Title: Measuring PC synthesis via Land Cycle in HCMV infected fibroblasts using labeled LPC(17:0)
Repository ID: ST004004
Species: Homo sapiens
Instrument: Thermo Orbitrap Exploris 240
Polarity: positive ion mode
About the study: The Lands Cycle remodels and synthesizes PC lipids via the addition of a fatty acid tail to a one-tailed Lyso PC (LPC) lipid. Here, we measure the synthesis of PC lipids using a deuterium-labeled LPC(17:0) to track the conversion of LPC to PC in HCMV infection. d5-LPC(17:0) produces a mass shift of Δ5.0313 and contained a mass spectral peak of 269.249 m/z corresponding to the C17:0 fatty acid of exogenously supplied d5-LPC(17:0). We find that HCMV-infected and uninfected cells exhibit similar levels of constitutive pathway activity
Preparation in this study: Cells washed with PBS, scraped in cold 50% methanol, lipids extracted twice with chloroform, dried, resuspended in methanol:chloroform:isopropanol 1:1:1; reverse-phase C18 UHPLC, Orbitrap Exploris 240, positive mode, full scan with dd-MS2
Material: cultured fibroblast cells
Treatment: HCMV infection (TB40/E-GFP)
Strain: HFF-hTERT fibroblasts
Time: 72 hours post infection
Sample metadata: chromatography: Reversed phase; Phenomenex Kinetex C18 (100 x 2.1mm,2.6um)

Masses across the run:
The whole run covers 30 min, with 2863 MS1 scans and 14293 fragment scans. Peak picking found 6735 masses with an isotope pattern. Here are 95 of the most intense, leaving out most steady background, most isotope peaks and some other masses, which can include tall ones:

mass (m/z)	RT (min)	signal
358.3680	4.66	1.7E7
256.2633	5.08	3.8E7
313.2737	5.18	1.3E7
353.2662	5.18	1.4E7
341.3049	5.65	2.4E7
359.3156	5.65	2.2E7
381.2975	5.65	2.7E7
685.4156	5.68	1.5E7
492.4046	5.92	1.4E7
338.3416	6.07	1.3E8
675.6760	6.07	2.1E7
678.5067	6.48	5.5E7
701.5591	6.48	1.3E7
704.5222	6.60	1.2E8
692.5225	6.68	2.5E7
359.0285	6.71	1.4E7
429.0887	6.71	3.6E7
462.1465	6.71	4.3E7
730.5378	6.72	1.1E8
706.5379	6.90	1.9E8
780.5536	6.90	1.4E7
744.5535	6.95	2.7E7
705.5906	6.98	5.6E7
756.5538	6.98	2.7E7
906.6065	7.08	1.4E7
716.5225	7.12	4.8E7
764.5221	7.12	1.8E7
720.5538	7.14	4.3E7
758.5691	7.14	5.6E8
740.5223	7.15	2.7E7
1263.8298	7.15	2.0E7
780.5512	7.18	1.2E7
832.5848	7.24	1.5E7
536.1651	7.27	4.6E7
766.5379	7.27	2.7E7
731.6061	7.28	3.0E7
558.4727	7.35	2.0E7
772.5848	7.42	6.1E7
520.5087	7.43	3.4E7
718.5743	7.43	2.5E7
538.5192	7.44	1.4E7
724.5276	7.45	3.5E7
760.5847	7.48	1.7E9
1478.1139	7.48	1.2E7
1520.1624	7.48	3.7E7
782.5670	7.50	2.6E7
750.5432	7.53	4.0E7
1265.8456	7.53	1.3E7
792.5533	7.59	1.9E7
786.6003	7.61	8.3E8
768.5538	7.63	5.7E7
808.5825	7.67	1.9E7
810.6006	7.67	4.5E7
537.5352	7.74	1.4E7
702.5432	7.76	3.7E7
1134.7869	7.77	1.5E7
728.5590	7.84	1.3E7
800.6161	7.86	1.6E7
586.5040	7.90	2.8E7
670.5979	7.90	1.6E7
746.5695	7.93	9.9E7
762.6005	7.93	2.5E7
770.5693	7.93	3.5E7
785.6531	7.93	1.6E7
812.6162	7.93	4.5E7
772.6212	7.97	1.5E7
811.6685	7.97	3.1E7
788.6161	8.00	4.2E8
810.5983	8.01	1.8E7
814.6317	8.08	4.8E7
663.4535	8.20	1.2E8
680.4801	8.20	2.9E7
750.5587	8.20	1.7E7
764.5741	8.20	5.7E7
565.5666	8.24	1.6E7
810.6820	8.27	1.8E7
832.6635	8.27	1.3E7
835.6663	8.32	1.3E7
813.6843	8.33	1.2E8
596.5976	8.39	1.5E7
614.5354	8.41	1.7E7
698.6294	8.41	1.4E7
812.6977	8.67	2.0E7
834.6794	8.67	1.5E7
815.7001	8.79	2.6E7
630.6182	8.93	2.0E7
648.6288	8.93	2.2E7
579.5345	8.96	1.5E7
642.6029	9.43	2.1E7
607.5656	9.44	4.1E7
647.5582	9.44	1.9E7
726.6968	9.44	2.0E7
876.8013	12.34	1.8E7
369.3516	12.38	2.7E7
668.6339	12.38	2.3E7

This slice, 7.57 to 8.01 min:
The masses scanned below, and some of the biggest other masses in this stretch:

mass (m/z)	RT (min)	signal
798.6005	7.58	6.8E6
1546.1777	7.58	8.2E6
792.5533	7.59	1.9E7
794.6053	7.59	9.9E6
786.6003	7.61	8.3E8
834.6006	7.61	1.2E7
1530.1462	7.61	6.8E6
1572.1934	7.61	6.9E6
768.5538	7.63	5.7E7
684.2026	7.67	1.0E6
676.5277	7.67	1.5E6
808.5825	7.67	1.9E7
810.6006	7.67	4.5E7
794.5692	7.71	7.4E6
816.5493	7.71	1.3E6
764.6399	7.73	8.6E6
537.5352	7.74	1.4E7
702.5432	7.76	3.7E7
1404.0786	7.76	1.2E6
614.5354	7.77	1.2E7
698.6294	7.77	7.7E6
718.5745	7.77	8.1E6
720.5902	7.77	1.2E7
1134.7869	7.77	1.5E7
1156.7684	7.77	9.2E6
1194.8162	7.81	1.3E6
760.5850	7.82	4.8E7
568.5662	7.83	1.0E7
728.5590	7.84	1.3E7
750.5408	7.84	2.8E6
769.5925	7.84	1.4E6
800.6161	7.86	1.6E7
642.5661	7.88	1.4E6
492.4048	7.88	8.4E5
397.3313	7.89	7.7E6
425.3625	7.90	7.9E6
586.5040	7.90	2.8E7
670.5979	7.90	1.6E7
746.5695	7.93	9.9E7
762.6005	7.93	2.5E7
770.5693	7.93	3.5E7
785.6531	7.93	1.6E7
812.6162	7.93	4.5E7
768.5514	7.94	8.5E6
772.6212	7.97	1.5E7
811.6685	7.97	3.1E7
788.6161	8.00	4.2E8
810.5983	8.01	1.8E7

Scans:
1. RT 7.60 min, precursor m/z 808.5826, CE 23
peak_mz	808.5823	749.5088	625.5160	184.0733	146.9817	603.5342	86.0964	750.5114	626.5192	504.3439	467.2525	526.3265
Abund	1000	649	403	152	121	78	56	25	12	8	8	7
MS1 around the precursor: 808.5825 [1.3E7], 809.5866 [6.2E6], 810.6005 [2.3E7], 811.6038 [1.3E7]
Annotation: Composition C44H84NNaO8P+; not identified further. (p = 0.95). Likely class: Glycerophospholipids.
Annotated peaks: 86.0964 C5H12N+; 146.9817 C2H5NaO4P+; 603.5342 C39H71O4+; 749.5088 C41H75NaO8P+ (C3H9N lost); 808.5823 C44H84NNaO8P+ (precursor)

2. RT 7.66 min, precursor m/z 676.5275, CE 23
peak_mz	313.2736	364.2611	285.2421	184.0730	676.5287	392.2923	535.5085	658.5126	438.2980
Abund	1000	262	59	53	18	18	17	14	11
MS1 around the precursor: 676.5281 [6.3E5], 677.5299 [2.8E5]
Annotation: Ion C37H75NO7P+, likely [M+H]+ of C37H74NO7P; structure open. (p = 0.97). Likely class: Glycerophospholipids.
Annotated peaks: 184.0730 C5H15NO4P+; 285.2421 C17H33O3+; 313.2736 C19H37O3+; 364.2611 C18H39NO4P+; 676.5287 C37H75NO7P+ (precursor)

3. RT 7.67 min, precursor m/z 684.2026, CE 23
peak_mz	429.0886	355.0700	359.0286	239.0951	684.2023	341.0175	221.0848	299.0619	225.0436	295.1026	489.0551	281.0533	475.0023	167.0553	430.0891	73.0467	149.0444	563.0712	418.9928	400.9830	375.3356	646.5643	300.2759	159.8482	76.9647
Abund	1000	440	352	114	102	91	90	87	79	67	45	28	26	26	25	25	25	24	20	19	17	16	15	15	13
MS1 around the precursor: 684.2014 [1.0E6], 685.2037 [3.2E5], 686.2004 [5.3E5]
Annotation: Likely siloxane background ion. (p = 0.95)

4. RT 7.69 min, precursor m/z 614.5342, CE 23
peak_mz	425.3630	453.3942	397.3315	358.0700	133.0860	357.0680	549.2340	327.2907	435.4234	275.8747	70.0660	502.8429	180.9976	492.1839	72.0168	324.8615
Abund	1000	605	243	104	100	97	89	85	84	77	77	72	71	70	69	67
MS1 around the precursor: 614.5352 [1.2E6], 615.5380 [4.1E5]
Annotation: Ion C36H72NO6+, likely [M+NH4]+ of C36H68O6; structure open. (p = 0.93). Likely class: Glycerolipids. This scan alone may not settle the call.
Annotated peaks: 397.3315 C24H45O4+; 425.3630 C26H49O4+ (C10H23NO2 lost); 453.3942 C28H53O4+ (C8H19NO2 lost)

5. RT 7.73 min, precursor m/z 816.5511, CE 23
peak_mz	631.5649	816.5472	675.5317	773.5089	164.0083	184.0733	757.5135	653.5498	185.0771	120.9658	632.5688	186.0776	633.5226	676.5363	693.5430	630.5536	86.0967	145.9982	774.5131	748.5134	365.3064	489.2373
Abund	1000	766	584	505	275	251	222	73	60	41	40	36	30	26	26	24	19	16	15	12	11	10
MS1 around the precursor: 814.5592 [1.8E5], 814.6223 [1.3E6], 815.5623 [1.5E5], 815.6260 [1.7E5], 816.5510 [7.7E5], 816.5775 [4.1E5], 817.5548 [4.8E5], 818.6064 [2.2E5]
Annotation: Composition C45H80NNaO8P+; not identified further. (p = 0.96). Likely class: Glycerophospholipids. This ion alone may not settle the call.
Annotated peaks: 164.0083 C2H8NNaO4P+; 653.5498 C43H73O4+ (C2H7NNaO4P lost); 675.5317 C43H72NaO4+ (C2H8NO4P lost); 757.5135 C43H75NaO7P+ (C2H5NO lost); 773.5089 C43H75NaO8P+ (C2H5N lost); 816.5472 C45H80NNaO8P+ (precursor)

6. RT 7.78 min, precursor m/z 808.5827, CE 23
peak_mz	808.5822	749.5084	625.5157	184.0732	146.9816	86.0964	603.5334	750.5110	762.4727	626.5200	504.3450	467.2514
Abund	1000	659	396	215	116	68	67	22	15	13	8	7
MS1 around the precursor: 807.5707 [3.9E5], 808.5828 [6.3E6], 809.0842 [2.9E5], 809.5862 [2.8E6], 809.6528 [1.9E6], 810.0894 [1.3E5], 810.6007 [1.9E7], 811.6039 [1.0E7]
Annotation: Tentative composition C44H84NNaO8P+. (p = 0.77). Likely class: Glycerophospholipids.
Annotated peaks: 86.0964 C5H12N+; 146.9816 C2H5NaO4P+; 749.5084 C41H75NaO8P+ (C3H9N lost); 808.5822 C44H84NNaO8P+ (precursor)

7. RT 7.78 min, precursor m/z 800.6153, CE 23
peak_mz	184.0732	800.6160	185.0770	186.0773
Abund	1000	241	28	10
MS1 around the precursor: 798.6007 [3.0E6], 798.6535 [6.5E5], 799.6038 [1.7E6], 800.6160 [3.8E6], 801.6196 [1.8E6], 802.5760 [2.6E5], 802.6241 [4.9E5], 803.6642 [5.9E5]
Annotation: Ion C45H87NO8P+, likely [M+H]+ of C45H86NO8P; structure open. (p = 0.89).
Annotated peaks: 184.0732 C5H15NO4P+; 800.6160 C45H87NO8P+ (precursor)

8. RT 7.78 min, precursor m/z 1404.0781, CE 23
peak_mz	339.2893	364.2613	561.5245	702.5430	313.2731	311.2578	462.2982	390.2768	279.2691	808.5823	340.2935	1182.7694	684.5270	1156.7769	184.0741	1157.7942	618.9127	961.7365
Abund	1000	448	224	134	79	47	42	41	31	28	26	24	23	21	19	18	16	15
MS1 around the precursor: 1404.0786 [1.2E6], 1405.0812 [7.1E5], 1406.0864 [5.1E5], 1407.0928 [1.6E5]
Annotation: [2M+H]+ of PE O-34:2, C39H76NO7P. This ion alone may not settle the call. (p = 0.92).
Annotated peaks: 311.2578 C19H35O3+; 313.2731 C19H37O3+; 339.2893 C21H39O3+; 364.2613 C18H39NO4P+; 390.2768 C20H41NO4P+; 462.2982 C23H45NO6P+

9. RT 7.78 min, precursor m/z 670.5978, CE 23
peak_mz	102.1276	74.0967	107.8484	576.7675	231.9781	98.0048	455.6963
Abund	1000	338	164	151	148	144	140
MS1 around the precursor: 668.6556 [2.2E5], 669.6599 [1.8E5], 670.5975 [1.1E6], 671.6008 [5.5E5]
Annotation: Tentative composition C40H80NO6+. (p = 0.51).
Annotated peaks: 74.0967 C4H12N+; 102.1276 C6H16N+

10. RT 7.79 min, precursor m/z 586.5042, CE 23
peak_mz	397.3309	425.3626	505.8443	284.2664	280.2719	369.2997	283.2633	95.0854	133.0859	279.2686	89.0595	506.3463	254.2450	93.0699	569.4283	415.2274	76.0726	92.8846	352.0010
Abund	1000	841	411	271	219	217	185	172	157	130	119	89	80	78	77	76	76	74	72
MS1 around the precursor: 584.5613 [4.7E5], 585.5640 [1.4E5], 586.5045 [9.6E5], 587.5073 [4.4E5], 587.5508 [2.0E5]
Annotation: Ion C34H68NO6+, likely [M+NH4]+ of C34H64O6; structure open. (p = 0.77). Likely class: Glycerolipids.
Annotated peaks: 93.0699 C7H9+; 95.0854 C7H11+; 279.2686 C19H35O+; 283.2633 C18H35O2+; 369.2997 C22H41O4+; 397.3309 C24H45O4+ (C10H23NO2 lost); 425.3626 C26H49O4+ (C8H19NO2 lost)

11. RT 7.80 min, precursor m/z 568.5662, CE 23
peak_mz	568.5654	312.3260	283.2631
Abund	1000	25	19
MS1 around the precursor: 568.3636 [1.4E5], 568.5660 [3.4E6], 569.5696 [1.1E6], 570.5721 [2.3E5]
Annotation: Composition C36H74NO3+; not identified further. (p = 1.00).
Annotated peaks: 283.2631 C18H35O2+; 312.3260 C20H42NO+; 568.5654 C36H74NO3+ (precursor)

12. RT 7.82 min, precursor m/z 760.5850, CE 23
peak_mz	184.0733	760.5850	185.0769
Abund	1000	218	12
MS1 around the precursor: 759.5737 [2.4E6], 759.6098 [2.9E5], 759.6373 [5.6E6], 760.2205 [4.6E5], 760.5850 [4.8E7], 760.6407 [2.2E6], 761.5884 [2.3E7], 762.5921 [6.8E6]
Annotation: Ion C42H83NO8P+, likely [M+H]+ of C42H82NO8P; structure open. (p = 0.82). Likely class: Glycerophospholipids. This scan alone may not settle the call.
Annotated peaks: 184.0733 C5H15NO4P+; 760.5850 C42H83NO8P+ (precursor)

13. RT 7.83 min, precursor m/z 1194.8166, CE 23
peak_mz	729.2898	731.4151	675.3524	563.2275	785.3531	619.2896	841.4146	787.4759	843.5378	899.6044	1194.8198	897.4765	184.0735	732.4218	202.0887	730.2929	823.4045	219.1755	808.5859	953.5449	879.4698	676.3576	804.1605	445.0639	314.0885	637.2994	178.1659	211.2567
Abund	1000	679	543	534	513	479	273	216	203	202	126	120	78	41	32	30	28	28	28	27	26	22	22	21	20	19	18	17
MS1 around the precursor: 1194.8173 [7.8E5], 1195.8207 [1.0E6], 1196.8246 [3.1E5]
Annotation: C73H108O12, seen as [M+NH4]+; assigned to Antioxidant 1010, CC(C)(C)c1cc(CCC(=O)OCC(COC(=O)CCc2cc(C(C)(C)C)c(O)c(C(C)(C)C)c2)(COC(=O)CCc2cc(C(C)(C)C)c(O)c(C(C)(C)C)c2)COC(=O)CCc2cc(C(C)(C)C)c(O)c(C(C)(C)C)c2)cc(C(C)(C)C)c1O. (p = 0.93).
Annotated peaks: 675.3524 C40H51O9+; 729.2898 C41H45O12+; 731.4151 C44H59O9+; 785.3531 C45H53O12+; 787.4759 C48H67O9+; 841.4146 C49H61O12+; 843.5378 C52H75O9+; 897.4765 C53H69O12+; 899.6044 C56H83O9+; 1194.8198 C73H112NO12+ (precursor)

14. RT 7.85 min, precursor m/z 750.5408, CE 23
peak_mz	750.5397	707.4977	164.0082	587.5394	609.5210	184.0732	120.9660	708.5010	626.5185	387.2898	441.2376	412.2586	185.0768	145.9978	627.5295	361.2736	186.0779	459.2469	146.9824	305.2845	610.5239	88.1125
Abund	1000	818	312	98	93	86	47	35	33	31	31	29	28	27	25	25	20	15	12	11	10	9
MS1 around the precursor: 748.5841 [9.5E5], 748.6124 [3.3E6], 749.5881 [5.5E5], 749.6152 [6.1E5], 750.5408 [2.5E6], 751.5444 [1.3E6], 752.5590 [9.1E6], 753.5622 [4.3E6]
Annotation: Composition C41H78NNaO7P+; not identified further. (p = 0.98). Likely class: Glycerophospholipids. This ion alone may not settle the call.
Annotated peaks: 164.0082 C2H8NNaO4P+; 587.5394 C39H71O3+ (C2H7NNaO4P lost); 609.5210 C39H70NaO3+ (C2H8NO4P lost); 707.4977 C39H73NaO7P+ (C2H5N lost); 750.5397 C41H78NNaO7P+ (precursor)

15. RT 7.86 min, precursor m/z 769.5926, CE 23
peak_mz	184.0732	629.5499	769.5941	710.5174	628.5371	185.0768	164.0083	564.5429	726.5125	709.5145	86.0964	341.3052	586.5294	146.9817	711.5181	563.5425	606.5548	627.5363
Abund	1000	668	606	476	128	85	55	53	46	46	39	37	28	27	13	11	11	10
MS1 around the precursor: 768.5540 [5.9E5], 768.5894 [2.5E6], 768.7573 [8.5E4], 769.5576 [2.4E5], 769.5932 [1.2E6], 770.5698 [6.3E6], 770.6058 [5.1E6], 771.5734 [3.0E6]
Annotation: Probably PC O-36:4, C44H82NO7P, as [M+H]+. The selected precursor is its M+1 isotope peak. (p = 0.75)

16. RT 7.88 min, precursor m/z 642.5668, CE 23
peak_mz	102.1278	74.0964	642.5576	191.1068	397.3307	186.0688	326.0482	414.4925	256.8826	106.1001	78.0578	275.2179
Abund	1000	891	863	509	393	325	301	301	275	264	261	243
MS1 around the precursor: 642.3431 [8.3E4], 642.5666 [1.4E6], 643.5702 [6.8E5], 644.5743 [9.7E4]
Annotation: Candidate ion formulas, none certain: C38H76NO6+ 0.77. Under C38H76NO6+: fragments: 397.3307 C24H45O4+, 191.1068 C12H15O2+. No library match.

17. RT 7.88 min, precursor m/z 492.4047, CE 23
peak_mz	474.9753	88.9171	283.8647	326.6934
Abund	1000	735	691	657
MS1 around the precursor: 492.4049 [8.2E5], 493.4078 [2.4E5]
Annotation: Tentative composition C30H54NO4+. This scan alone may not settle the call. Much of the strong signal is not assigned to this ion.

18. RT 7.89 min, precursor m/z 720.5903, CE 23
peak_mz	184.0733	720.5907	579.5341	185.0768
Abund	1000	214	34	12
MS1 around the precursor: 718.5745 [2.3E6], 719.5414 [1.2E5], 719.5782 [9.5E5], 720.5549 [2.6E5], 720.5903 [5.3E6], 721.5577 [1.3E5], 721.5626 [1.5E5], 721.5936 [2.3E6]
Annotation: Ion C40H83NO7P+, likely [M+H]+ of C40H82NO7P; structure open. (p = 0.93).
Annotated peaks: 184.0733 C5H15NO4P+; 720.5907 C40H83NO7P+ (precursor)

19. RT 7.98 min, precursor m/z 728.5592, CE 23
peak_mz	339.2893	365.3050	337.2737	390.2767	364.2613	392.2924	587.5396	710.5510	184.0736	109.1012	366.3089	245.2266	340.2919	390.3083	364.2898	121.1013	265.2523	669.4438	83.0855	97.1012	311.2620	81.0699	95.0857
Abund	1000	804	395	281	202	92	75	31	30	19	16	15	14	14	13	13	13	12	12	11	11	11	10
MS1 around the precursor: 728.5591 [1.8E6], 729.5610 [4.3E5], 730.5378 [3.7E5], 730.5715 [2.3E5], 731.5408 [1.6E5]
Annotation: Ion C41H79NO7P+, likely [M+H]+ of C41H78NO7P; structure open. (p = 0.94). Likely class: Glycerophospholipids.
Annotated peaks: 337.2737 C21H37O3+; 339.2893 C21H39O3+; 364.2613 C18H39NO4P+; 365.3050 C23H41O3+; 390.2767 C20H41NO4P+; 392.2924 C20H43NO4P+; 587.5396 C39H71O3+ (C2H8NO4P lost)

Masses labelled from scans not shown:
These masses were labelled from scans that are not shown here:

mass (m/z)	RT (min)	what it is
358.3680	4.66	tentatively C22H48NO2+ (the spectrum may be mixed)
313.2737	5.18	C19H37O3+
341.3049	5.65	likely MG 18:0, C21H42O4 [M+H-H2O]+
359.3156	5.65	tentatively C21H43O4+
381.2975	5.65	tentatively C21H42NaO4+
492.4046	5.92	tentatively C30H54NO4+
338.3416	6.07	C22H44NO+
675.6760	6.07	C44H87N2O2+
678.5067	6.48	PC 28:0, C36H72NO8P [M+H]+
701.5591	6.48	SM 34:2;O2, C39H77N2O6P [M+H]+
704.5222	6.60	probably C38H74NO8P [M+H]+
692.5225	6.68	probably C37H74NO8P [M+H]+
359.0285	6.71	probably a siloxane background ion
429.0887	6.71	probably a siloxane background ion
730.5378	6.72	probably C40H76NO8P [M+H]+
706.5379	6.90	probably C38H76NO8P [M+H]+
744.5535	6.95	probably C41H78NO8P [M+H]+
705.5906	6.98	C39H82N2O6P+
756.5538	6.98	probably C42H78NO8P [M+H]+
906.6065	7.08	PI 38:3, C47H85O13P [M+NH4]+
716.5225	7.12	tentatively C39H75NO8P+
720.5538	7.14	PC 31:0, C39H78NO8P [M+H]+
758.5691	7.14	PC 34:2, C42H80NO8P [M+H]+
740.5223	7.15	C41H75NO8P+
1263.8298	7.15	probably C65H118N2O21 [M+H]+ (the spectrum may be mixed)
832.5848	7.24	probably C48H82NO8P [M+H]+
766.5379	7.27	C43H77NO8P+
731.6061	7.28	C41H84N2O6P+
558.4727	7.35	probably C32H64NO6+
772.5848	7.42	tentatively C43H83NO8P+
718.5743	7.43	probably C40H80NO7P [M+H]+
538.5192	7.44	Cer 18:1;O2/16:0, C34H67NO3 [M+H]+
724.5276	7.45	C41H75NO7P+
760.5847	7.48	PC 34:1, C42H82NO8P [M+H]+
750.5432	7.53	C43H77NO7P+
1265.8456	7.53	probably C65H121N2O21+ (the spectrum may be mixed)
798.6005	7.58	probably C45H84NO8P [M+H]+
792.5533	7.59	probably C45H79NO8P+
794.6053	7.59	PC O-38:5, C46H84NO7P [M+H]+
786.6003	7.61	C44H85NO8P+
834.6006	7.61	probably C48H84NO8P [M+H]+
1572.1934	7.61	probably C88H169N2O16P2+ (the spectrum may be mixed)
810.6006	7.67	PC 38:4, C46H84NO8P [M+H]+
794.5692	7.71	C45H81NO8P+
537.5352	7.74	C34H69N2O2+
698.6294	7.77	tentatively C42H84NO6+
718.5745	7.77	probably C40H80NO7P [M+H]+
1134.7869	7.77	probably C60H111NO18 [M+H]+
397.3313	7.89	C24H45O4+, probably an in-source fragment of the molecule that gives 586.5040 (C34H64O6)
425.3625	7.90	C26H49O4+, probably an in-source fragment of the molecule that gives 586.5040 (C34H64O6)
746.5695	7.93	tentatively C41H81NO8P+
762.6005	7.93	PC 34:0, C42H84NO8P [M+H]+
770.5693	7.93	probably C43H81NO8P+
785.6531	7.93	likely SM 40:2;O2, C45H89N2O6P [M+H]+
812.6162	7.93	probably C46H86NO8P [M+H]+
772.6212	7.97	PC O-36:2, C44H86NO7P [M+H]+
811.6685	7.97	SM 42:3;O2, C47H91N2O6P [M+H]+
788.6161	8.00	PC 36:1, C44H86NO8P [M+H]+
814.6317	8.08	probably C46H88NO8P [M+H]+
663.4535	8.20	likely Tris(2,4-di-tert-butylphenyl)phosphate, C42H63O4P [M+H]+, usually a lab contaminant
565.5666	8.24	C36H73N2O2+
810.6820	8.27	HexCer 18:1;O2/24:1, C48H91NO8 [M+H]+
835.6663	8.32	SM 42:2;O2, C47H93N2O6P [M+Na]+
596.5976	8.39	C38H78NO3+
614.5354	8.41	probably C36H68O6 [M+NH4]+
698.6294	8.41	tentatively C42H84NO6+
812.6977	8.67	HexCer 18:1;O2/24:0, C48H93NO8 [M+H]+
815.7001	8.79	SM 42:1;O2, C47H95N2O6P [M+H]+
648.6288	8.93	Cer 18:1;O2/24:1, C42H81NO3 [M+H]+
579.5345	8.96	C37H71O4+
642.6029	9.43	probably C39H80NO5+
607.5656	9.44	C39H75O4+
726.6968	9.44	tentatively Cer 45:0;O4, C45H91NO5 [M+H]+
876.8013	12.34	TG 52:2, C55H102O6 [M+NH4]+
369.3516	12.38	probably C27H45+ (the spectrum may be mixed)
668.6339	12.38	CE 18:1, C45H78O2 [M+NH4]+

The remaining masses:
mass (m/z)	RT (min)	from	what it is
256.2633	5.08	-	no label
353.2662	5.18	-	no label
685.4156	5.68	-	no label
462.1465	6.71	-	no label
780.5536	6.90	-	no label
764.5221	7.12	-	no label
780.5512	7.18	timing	probably [M+Na]+ of the molecule that gives 758.5691 (PC 34:2)
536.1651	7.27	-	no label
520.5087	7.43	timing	probably [M+H-H2O]+ of the molecule that gives 538.5192 (Cer 18:1;O2/16:0)
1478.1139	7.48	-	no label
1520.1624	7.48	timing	probably [2M+H]+ of the molecule that gives 760.5847 (PC 34:1)
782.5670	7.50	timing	probably [M+Na]+ of the molecule that gives 760.5847 (PC 34:1)
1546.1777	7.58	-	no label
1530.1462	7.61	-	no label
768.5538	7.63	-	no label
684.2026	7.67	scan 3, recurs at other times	probably a siloxane background ion (perhaps background, or a peak's tail)
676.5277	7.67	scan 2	probably C37H74NO7P [M+H]+
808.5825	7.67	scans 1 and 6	C44H84NNaO8P+
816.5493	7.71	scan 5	probably C45H80NNaO8P+
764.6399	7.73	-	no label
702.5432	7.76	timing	probably [M+H]+ of the molecule that gives 1404.0786 (likely PE O-34:2)
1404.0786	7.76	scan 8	likely PE O-34:2, C39H76NO7P [2M+H]+
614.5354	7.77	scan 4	probably C36H68O6 [M+NH4]+
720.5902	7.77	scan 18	probably C40H82NO7P [M+H]+
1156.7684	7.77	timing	probably [M+Na]+ of the molecule that gives 1134.7869 (C60H111NO18)
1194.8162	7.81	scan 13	Antioxidant 1010, C73H108O12 [M+NH4]+, usually a lab contaminant
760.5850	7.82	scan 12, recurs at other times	probably C42H82NO8P [M+H]+ (perhaps background, or a peak's tail)
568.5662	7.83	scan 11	C36H74NO3+
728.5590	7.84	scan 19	probably C41H78NO7P [M+H]+
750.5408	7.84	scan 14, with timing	probably [M+Na]+ of the molecule that gives 728.5590 (C41H78NO7P)
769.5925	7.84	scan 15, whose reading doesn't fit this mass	no label
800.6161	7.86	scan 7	probably C45H86NO8P [M+H]+
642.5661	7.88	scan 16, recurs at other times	no label (perhaps background, or a peak's tail)
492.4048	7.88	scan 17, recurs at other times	tentatively C30H54NO4+ (the spectrum may be mixed) (perhaps background, or a peak's tail)
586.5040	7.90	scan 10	probably C34H64O6 [M+NH4]+
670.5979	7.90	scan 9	tentatively C40H80NO6+
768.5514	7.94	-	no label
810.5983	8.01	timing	probably [M+Na]+ of the molecule that gives 788.6161 (PC 36:1)
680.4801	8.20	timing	probably [M+NH4]+ of the molecule that gives 663.4535 (likely Tris(2,4-di-tert-butylphenyl)phosphate), usually a lab contaminant
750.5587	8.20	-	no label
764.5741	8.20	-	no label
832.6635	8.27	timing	probably [M+Na]+ of the molecule that gives 810.6820 (HexCer 18:1;O2/24:1)
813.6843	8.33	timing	probably [M+H]+ of the molecule that gives 835.6663 (SM 42:2;O2)
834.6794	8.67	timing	probably [M+Na]+ of the molecule that gives 812.6977 (HexCer 18:1;O2/24:0)
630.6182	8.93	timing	probably [M+H-H2O]+ of the molecule that gives 648.6288 (Cer 18:1;O2/24:1)
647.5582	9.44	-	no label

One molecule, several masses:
- At 7.14 min, 2 masses probably come from one molecule, PC 34:2 (C42H80NO8P): 758.5691 [M+H]+ and 780.5512 [M+Na]+.
- At 7.44 min, 2 masses probably come from one molecule, Cer 18:1;O2/16:0 (C34H67NO3): 538.5192 [M+H]+ and 520.5087 [M+H-H2O]+.
- At 7.48 min, 3 masses probably come from one molecule, PC 34:1 (C42H82NO8P): 760.5847 [M+H]+, 782.5670 [M+Na]+ and 1520.1624 [2M+H]+.
- At 7.76 min, 2 masses probably come from one molecule, likely PE O-34:2 (C39H76NO7P): 1404.0786 [2M+H]+ and 702.5432 [M+H]+.
- At 7.77 min, 2 masses probably come from one molecule, C60H111NO18: 1134.7869 [M+H]+ and 1156.7684 [M+Na]+.
- At 7.84 min, 2 masses probably come from one molecule, C41H78NO7P: 728.5590 [M+H]+ and 750.5408 [M+Na]+.
- At 7.90 min, 3 masses probably come from one molecule, C34H64O6: 586.5040 [M+NH4]+, 397.3313 fragment and 425.3625 fragment.
- At 8.00 min, 2 masses probably come from one molecule, PC 36:1 (C44H86NO8P): 788.6161 [M+H]+ and 810.5983 [M+Na]+.
- At 8.20 min, 2 masses probably come from one molecule, likely Tris(2,4-di-tert-butylphenyl)phosphate (C42H63O4P), usually a lab contaminant: 663.4535 [M+H]+ and 680.4801 [M+NH4]+.
- At 8.27 min, 2 masses probably come from one molecule, HexCer 18:1;O2/24:1 (C48H91NO8): 810.6820 [M+H]+ and 832.6635 [M+Na]+.
- At 8.32 min, 2 masses probably come from one molecule, SM 42:2;O2 (C47H93N2O6P): 835.6663 [M+Na]+ and 813.6843 [M+H]+.
- At 8.67 min, 2 masses probably come from one molecule, HexCer 18:1;O2/24:0 (C48H93NO8): 812.6977 [M+H]+ and 834.6794 [M+Na]+.
- At 8.93 min, 2 masses probably come from one molecule, Cer 18:1;O2/24:1 (C42H81NO3): 648.6288 [M+H]+ and 630.6182 [M+H-H2O]+.